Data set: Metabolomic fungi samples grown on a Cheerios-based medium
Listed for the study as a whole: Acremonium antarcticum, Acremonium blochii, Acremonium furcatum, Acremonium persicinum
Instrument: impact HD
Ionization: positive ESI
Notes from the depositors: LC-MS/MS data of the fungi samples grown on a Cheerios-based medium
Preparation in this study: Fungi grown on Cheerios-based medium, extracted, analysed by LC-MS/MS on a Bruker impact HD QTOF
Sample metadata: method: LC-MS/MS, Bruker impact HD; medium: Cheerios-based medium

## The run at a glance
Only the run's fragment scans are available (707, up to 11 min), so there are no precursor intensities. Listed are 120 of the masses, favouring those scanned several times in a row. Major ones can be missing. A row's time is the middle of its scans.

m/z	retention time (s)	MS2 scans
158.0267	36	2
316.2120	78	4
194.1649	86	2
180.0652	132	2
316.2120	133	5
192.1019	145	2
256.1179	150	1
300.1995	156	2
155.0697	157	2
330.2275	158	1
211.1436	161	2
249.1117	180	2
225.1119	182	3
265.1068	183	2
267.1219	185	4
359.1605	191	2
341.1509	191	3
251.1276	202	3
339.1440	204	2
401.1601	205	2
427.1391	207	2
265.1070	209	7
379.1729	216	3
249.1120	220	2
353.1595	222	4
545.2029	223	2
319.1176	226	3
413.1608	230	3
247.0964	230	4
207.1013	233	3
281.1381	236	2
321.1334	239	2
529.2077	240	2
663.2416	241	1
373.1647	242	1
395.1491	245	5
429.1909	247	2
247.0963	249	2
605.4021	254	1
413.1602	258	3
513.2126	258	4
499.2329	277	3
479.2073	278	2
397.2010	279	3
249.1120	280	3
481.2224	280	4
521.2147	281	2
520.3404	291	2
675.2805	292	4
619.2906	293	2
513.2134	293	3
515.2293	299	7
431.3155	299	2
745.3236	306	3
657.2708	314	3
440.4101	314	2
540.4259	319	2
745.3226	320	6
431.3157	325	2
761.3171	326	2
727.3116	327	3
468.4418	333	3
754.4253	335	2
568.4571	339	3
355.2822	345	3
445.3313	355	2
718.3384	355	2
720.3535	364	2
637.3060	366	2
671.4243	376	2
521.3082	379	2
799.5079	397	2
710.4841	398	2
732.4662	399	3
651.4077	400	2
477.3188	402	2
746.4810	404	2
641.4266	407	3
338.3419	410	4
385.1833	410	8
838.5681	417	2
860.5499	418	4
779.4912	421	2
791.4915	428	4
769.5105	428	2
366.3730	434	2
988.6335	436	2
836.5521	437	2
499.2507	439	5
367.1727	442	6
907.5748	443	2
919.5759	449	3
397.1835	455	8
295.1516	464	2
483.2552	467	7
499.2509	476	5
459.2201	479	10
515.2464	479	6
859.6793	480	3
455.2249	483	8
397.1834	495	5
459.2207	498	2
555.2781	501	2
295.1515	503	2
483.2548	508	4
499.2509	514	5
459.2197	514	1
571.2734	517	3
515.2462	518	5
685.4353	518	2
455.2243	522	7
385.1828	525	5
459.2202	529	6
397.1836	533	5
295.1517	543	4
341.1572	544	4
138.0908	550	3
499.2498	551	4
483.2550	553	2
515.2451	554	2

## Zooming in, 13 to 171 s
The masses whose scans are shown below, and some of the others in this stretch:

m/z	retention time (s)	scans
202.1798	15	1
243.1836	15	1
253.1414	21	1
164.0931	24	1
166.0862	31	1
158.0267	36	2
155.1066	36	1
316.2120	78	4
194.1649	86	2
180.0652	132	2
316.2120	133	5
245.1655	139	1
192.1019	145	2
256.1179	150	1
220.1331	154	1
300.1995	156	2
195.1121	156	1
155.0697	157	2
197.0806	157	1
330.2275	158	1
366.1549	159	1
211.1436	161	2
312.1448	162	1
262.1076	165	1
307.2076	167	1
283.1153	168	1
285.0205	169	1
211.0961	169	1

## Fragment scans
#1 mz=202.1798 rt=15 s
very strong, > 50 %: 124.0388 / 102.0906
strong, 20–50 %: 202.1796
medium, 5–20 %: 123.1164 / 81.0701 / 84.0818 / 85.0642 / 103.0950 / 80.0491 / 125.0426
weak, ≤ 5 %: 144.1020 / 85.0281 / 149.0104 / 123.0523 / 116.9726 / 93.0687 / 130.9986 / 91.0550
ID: Tentative composition C11H24NO2+.

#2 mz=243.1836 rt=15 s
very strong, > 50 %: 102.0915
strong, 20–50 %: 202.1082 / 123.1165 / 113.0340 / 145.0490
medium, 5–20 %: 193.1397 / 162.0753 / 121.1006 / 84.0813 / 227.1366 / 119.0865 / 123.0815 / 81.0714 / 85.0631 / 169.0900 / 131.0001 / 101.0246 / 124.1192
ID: Fragments with one fitting formula: 123.1165 C9H15+, 121.1006 C9H13+, 102.0915 C5H12NO+, 84.0813 C5H10N+.

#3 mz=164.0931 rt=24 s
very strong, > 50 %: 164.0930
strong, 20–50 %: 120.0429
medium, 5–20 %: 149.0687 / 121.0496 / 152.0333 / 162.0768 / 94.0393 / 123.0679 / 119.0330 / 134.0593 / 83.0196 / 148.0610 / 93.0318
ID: Ion formula C7H10N5+; adduct and structure open.
Peaks: m/z 93.0318 C4H3N3+• | m/z 94.0393 C4H4N3+ loss of C3H6N2 | m/z 120.0429 C5H4N4+• | m/z 134.0593 C6H6N4+• | m/z 148.0610 C6H6N5+ loss of CH4 | m/z 149.0687 C6H7N5+• | m/z 164.0930 precursor

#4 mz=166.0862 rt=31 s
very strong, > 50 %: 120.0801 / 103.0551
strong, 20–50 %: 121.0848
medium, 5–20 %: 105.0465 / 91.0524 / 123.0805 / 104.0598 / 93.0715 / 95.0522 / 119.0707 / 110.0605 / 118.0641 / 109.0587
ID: Likely Phenylalanine, NC(Cc1ccccc1)C(=O)O (C9H11NO2, [M+H]+).

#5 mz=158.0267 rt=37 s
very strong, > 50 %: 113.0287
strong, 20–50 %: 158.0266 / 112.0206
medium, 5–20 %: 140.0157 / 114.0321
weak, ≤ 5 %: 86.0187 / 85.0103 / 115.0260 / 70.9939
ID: Likely Cc1ncsc1CC(=O)O (C6H7NO2S, [M+H]+).
Peaks: m/z 112.0206 C5H6NS+ loss of CH2O2 | m/z 140.0157 C6H6NOS+ loss of H2O | m/z 158.0266 precursor
Possible structures for C6H7NO2S [M+H]+ (probability): 74% Cc1ncsc1CC(=O)O | 26% not listed

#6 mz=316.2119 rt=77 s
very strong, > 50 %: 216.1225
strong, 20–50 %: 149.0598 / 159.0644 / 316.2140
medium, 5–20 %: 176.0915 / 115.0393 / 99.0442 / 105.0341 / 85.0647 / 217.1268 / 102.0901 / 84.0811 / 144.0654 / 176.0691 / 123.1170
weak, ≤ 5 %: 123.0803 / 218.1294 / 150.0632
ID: Tentatively COC(=O)CCC(=O)OCCN1C(C)(C)CC(O)CC1(C)C or a related isomer (C16H29NO5, [M+H]+).
Peaks: m/z 84.0811 C5H10N+ | m/z 85.0647 C5H9O+ | m/z 99.0442 C5H7O2+ | m/z 102.0901 C5H12NO+ | m/z 105.0341 C7H5O+ | m/z 115.0393 C5H7O3+ | m/z 123.1170 C9H15+ | m/z 144.0654 C6H10NO3+ | m/z 149.0598 C9H9O2+ | m/z 159.0644 C7H11O4+ | m/z 176.0915 C7H14NO4+ | m/z 216.1225 C10H18NO4+ | m/z 316.2140 precursor
Possible structures for C16H29NO5 [M+H]+ (probability): 41% COC(=O)CCC(=O)OCCN1C(C)(C)CC(O)CC1(C)C | 7% C=C(CC(=O)OC)OOCCN1C(C)(C)CC(O)CC1(C)C | 5% COC(=O)CCC(=O)OCCN1C(C)(C)CCC(O)C1(C)C | 47% not listed

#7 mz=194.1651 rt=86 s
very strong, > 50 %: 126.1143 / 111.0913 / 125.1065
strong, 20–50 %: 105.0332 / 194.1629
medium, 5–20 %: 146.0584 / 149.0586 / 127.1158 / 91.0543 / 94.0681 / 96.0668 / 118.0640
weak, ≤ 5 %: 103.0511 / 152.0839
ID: Ion formula C11H20N3+; adduct and structure open.
Peaks: m/z 91.0543 C7H7+ | m/z 111.0913 C6H11N2+ loss of C5H9N | m/z 125.1065 C7H13N2+ loss of C4H7N | m/z 194.1629 precursor

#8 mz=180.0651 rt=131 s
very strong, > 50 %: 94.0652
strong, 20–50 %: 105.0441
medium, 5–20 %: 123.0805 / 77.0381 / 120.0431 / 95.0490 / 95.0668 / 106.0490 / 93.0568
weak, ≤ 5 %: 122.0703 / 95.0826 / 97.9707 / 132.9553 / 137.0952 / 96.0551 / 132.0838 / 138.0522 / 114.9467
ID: Likely 4-Acetamidobenzoic acid, CC(=O)Nc1ccc(C(=O)O)cc1 (C9H9NO3, [M+H]+). Likely class: Benzene and substituted derivatives.
Peaks: m/z 77.0381 C6H5+ phenyl | m/z 94.0652 C6H8N+ loss of C3H2O3 | m/z 95.0490 C6H7O+ loss of C3H3NO2
Possible structures for C9H9NO3 [M+H]+ (probability): 82% 4-Acetamidobenzoic acid, CC(=O)Nc1ccc(C(=O)O)cc1 | 18% not listed

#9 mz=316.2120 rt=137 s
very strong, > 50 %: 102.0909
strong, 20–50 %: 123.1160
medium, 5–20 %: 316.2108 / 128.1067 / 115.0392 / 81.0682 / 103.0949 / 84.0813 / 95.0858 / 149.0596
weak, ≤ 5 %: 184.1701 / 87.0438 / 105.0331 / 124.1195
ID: Ion C16H30NO5+, likely [M+H]+ of C16H29NO5; structure open.
Peaks: m/z 84.0813 C5H10N+ | m/z 95.0858 C7H11+ | m/z 102.0909 C5H12NO+ | m/z 115.0392 C5H7O3+ | m/z 123.1160 C9H15+ | m/z 128.1067 C7H14NO+ | m/z 149.0596 C9H9O2+ | m/z 316.2108 precursor
Possible structures for C16H29NO5 [M+H]+ (probability): 11% COC(=O)CCC(=O)OCCN1C(C)(C)CC(O)CC1(C)C | 3% CC1(C)CC(OC(=O)CCCC(=O)O)CC(C)(C)N1CCO (in silico) | 3% COC(=O)CCC(=O)OC1CC(C)(C)N(CCO)C(C)(C)C1 (in silico) | 83% not listed

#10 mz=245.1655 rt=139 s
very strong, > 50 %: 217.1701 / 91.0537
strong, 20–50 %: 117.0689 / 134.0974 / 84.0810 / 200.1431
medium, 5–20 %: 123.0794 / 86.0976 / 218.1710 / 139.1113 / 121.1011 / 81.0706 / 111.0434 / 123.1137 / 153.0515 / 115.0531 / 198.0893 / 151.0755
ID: Ion C15H21N2O+, likely [M+H]+ of C15H20N2O; structure open.
Peaks: m/z 81.0706 C6H9+ | m/z 84.0810 C5H10N+ | m/z 91.0537 C7H7+ | m/z 115.0531 C9H7+ | m/z 117.0689 C9H9+ | m/z 121.1011 C9H13+ | m/z 139.1113 C9H15O+ | m/z 200.1431 C14H18N+ loss of CH3NO | m/z 217.1701 C14H21N2+ loss of CO
Possible structures for C15H20N2O [M+H]+ (probability): 35% Verruculotoxin, OC1=NC(Cc2ccccc2)CN2CCCCC12 | 65% not listed

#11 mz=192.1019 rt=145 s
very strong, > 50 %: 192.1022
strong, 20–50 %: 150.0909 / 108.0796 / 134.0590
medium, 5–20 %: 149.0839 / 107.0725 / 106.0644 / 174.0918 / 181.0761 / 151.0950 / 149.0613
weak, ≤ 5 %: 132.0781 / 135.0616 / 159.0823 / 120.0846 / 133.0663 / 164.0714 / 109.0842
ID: Ion formula C11H14NO2+; adduct and structure open. Likely class: Pyridines and derivatives.
Peaks: m/z 106.0644 C7H8N+ loss of C4H6O2 | m/z 107.0725 C7H9N+• | m/z 108.0796 C7H10N+ loss of C4H4O2 | m/z 134.0590 C8H8NO+ loss of C3H6O | m/z 149.0839 C9H11NO+• | m/z 150.0909 C9H12NO+ loss of C2H2O | m/z 174.0918 C11H12NO+ loss of H2O | m/z 192.1022 precursor

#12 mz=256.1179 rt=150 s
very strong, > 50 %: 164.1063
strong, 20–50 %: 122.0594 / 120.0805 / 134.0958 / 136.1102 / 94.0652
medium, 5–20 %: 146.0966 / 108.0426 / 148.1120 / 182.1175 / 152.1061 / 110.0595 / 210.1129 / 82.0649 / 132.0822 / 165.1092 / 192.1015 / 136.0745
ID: Ion C12H18NO5+, likely [M+H]+ of C12H17NO5; structure open.
Peaks: m/z 82.0649 C5H8N+ | m/z 94.0652 C6H8N+ | m/z 110.0595 C6H8NO+ | m/z 120.0805 C8H10N+ | m/z 122.0594 C7H8NO+ | m/z 134.0958 C9H12N+ | m/z 136.0745 C8H10NO+ | m/z 146.0966 C10H12N+ | m/z 148.1120 C10H14N+ | m/z 152.1061 C9H14NO+ | m/z 164.1063 C10H14NO+ loss of C2H4O4 | m/z 182.1175 C10H16NO2+ loss of C2H2O3 | m/z 192.1015 C11H14NO2+ loss of CH2O2 + H2O | m/z 210.1129 C11H16NO3+ loss of CH2O2

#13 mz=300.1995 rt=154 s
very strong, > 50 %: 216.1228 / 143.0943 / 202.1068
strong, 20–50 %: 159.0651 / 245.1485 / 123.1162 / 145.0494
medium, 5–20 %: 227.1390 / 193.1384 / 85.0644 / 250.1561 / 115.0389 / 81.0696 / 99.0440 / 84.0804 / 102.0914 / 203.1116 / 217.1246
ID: Fragments with one fitting formula: 123.1162 C9H15+, 102.0914 C5H12NO+, 99.0440 C5H7O2+, 84.0804 C5H10N+, 81.0696 C6H9+.

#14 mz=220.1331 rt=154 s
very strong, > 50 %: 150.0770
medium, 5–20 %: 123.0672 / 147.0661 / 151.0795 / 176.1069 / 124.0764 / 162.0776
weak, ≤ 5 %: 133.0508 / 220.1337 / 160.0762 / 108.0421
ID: Tentative composition C13H18NO2+. This scan alone may not settle the call. Some main peaks are unassigned, so the spectrum may be mixed.

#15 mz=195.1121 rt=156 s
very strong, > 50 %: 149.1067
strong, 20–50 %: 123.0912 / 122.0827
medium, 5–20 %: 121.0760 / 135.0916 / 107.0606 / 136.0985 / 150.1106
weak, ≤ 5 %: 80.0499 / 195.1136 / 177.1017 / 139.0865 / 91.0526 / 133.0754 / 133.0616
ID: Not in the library, but it fragments like 2-Hydroxy-N-phenylpropanamide (CC(O)C(=O)Nc1ccccc1) offset by +29.0265 = +CH3N. Formula C10H14N2O2, [M+H]+. Treat the relationship as a lead only.
Peaks: m/z 121.0760 C7H9N2+ loss of C3H6O2 | m/z 122.0827 C7H10N2+• | m/z 135.0916 C8H11N2+ loss of C2H4O2 | m/z 149.1067 C9H13N2+ loss of CH2O2 | m/z 177.1017 C10H13N2O+ loss of H2O | m/z 195.1136 precursor

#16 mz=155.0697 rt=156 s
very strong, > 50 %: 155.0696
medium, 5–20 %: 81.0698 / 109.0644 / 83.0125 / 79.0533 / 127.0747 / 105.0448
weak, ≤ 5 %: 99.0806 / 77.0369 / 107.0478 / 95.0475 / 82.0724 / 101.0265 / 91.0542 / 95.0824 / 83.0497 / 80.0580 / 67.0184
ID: Ion C8H11O3+, likely [M+H]+ of C8H10O3; structure open. Likely class: Pyrans.
Peaks: m/z 67.0184 C4H3O+ loss of C4H8O2 | m/z 79.0533 C6H7+ loss of C2H4O3 | m/z 81.0698 C6H9+ loss of C2H2O3 | m/z 83.0125 C4H3O2+ loss of C4H8O | m/z 83.0497 C5H7O+ loss of C3H4O2 | m/z 91.0542 C7H7+ loss of CH2O2 + H2O | m/z 99.0806 C6H11O+ loss of C2O2 | m/z 109.0644 C7H9O+ loss of CH2O2 | m/z 127.0747 C7H11O2+ loss of CO | m/z 155.0696 precursor

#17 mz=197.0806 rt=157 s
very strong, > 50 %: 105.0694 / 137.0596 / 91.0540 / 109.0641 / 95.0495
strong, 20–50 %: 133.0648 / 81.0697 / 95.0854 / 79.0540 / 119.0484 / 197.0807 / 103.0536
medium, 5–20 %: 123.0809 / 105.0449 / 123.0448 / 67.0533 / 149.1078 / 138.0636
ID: Ion C10H13O4+, likely [M+H]+ of C10H12O4; structure open.
Peaks: m/z 67.0533 C5H7+ | m/z 79.0540 C6H7+ | m/z 81.0697 C6H9+ | m/z 91.0540 C7H7+ | m/z 95.0495 C6H7O+ | m/z 95.0854 C7H11+ | m/z 103.0536 C8H7+ loss of C2H6O4 | m/z 105.0694 C8H9+ loss of C2H4O4 | m/z 109.0641 C7H9O+ loss of C3H4O3 | m/z 119.0484 C8H7O+ loss of C2H6O3 | m/z 133.0648 C9H9O+ loss of CH2O2 + H2O | m/z 197.0807 precursor
Possible structures for C10H12O4 [M+H]+ (probability): 7% 4-(2-methyl-6-oxopyran-3-yl)butanoic acid, Cc1oc(=O)ccc1CCCC(=O)O | 4% 5-methyl-5-[(E)-(2-oxooxolan-3-ylidene)methyl]oxolan-2-one, CC1(C=C2CCOC2=O)CCC(=O)O1 | 89% not listed

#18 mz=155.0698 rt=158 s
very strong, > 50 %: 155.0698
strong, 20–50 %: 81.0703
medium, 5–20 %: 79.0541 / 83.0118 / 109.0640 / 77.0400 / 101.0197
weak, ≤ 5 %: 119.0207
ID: Ion C8H11O3+, likely [M+H]+ of C8H10O3; structure open. Likely class: Pyrans.
Peaks: m/z 79.0541 C6H7+ loss of C2H4O3 | m/z 81.0703 C6H9+ loss of C2H2O3 | m/z 83.0118 C4H3O2+ loss of C4H8O | m/z 109.0640 C7H9O+ loss of CH2O2 | m/z 155.0698 precursor

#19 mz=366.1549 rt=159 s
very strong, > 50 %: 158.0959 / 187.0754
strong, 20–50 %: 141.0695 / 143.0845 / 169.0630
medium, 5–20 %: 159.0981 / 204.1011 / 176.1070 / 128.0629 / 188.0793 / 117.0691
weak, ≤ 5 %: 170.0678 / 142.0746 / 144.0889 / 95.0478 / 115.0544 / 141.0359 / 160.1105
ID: Tentative composition C18H24NO7+.
Peaks: m/z 117.0691 C9H9+ | m/z 141.0695 C11H9+ | m/z 143.0845 C11H11+ | m/z 158.0959 C11H12N+ | m/z 176.1070 C11H14NO+ | m/z 187.0754 C12H11O2+ | m/z 204.1011 C12H14NO2+
Possible structures for C18H20O7 [M+NH4]+ (probability): 9% O=C(Cc1cccc2ccccc12)OC1OC(CO)C(O)C(O)C1O | 3% OCC1OC(Oc2ccc(-c3ccccc3O)cc2)C(O)C(O)C1O | 88% not listed

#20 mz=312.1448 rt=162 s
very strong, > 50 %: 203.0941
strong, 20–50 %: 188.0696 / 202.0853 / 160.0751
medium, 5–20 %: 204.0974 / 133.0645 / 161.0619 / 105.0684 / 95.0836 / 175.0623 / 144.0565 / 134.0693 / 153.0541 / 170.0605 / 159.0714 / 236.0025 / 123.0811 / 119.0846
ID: Tentative composition C15H22NO6+. Another ion of the same compound would help confirm this.
Peaks: m/z 119.0846 C9H11+ | m/z 133.0645 C9H9O+ | m/z 153.0541 C8H9O3+ | m/z 160.0751 C10H10NO+ | m/z 170.0605 C11H8NO+ | m/z 202.0853 C12H12NO2+ | m/z 203.0941 C12H13NO2+•

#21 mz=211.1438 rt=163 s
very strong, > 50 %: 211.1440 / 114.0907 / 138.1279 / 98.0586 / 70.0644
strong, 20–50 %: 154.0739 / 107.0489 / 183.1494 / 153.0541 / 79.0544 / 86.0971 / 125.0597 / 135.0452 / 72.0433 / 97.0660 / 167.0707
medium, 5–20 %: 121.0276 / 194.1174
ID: Tentatively Cyclo(proline-leucine), CC(C)CC1NC(=O)C2CCCN2C1=O or a related isomer (C11H18N2O2, [M+H]+). Likely class: Carboxylic acids and derivatives.
Peaks: m/z 70.0644 C4H8N+ | m/z 72.0433 C3H6NO+ | m/z 79.0544 C6H7+ | m/z 86.0971 C5H12N+ | m/z 107.0489 C7H7O+ | m/z 114.0907 C6H12NO+ loss of C5H7NO | m/z 125.0597 C7H9O2+ loss of C4H10N2 | m/z 138.1279 C9H16N+ loss of C2H3NO2 | m/z 154.0739 C7H10N2O2+• | m/z 183.1494 C10H19N2O+ loss of CO | m/z 194.1174 C11H16NO2+ loss of NH3 | m/z 211.1440 precursor

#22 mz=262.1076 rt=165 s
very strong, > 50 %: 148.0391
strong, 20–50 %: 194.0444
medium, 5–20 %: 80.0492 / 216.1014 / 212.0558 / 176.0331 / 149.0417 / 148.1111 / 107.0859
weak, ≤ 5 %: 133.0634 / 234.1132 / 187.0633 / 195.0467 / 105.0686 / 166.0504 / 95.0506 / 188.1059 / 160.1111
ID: Ion C14H16NO4+, likely [M+H]+ of C14H15NO4; structure open.
Peaks: m/z 80.0492 C5H6N+ | m/z 107.0859 C8H11+ | m/z 148.0391 C8H6NO2+ | m/z 148.1111 C10H14N+ | m/z 176.0331 C9H6NO3+ loss of C5H10O | m/z 194.0444 C9H8NO4+ loss of C5H8 | m/z 216.1014 C13H14NO2+ loss of CH2O2 | m/z 234.1132 C13H16NO3+ loss of CO

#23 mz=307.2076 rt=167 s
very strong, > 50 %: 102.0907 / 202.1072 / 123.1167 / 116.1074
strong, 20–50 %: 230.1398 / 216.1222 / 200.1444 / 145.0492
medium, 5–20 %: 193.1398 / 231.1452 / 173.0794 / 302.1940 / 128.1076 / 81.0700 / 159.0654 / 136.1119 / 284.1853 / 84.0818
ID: Fragments with one fitting formula: 128.1076 C7H14NO+, 123.1167 C9H15+, 81.0700 C6H9+.

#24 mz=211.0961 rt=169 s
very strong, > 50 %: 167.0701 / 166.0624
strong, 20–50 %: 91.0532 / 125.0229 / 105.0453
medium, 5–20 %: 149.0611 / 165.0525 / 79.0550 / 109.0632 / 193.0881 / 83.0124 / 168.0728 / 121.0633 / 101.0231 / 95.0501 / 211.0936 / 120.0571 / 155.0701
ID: Ion formula C11H15O4+; adduct and structure open.
Peaks: m/z 79.0550 C6H7+ | m/z 83.0124 C4H3O2+ | m/z 91.0532 C7H7+ | m/z 101.0231 C4H5O3+ | m/z 125.0229 C6H5O3+ loss of C5H10O | m/z 155.0701 C8H11O3+ loss of C3H4O | m/z 166.0624 C9H10O3+• | m/z 167.0701 C9H11O3+ loss of C2H4O | m/z 211.0936 precursor

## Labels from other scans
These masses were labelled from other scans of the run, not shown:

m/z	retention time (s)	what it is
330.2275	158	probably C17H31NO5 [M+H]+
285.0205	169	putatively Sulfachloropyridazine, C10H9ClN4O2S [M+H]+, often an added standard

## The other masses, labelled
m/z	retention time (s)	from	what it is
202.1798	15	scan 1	tentatively C11H24NO2+
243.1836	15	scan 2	no label
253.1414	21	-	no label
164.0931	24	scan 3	C7H10N5+
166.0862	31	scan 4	likely Phenylalanine, C9H11NO2 [M+H]+
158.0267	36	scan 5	likely Cc1ncsc1CC(=O)O, C6H7NO2S [M+H]+
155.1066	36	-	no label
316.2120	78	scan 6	tentatively COC(=O)CCC(=O)OCCN1C(C)(C)CC(O)CC1(C)C or an isomer, C16H29NO5 [M+H]+, usually a lab contaminant
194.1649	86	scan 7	C11H20N3+
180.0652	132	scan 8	likely 4-Acetamidobenzoic acid, C9H9NO3 [M+H]+
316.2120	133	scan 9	probably C16H29NO5 [M+H]+
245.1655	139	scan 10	probably C15H20N2O [M+H]+
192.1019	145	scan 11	C11H14NO2+
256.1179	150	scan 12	probably C12H17NO5 [M+H]+
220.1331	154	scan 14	tentatively C13H18NO2+ (the spectrum may be mixed)
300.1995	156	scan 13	no label
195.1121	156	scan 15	probably C10H14N2O2 [M+H]+
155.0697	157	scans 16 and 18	probably C8H10O3 [M+H]+
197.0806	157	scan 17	probably C10H12O4 [M+H]+
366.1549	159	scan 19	tentatively C18H24NO7+
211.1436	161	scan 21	tentatively Cyclo(proline-leucine) or an isomer, C11H18N2O2 [M+H]+
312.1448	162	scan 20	tentatively C15H22NO6+
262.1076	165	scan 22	probably C14H15NO4 [M+H]+
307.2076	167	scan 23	no label
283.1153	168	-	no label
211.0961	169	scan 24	C11H15O4+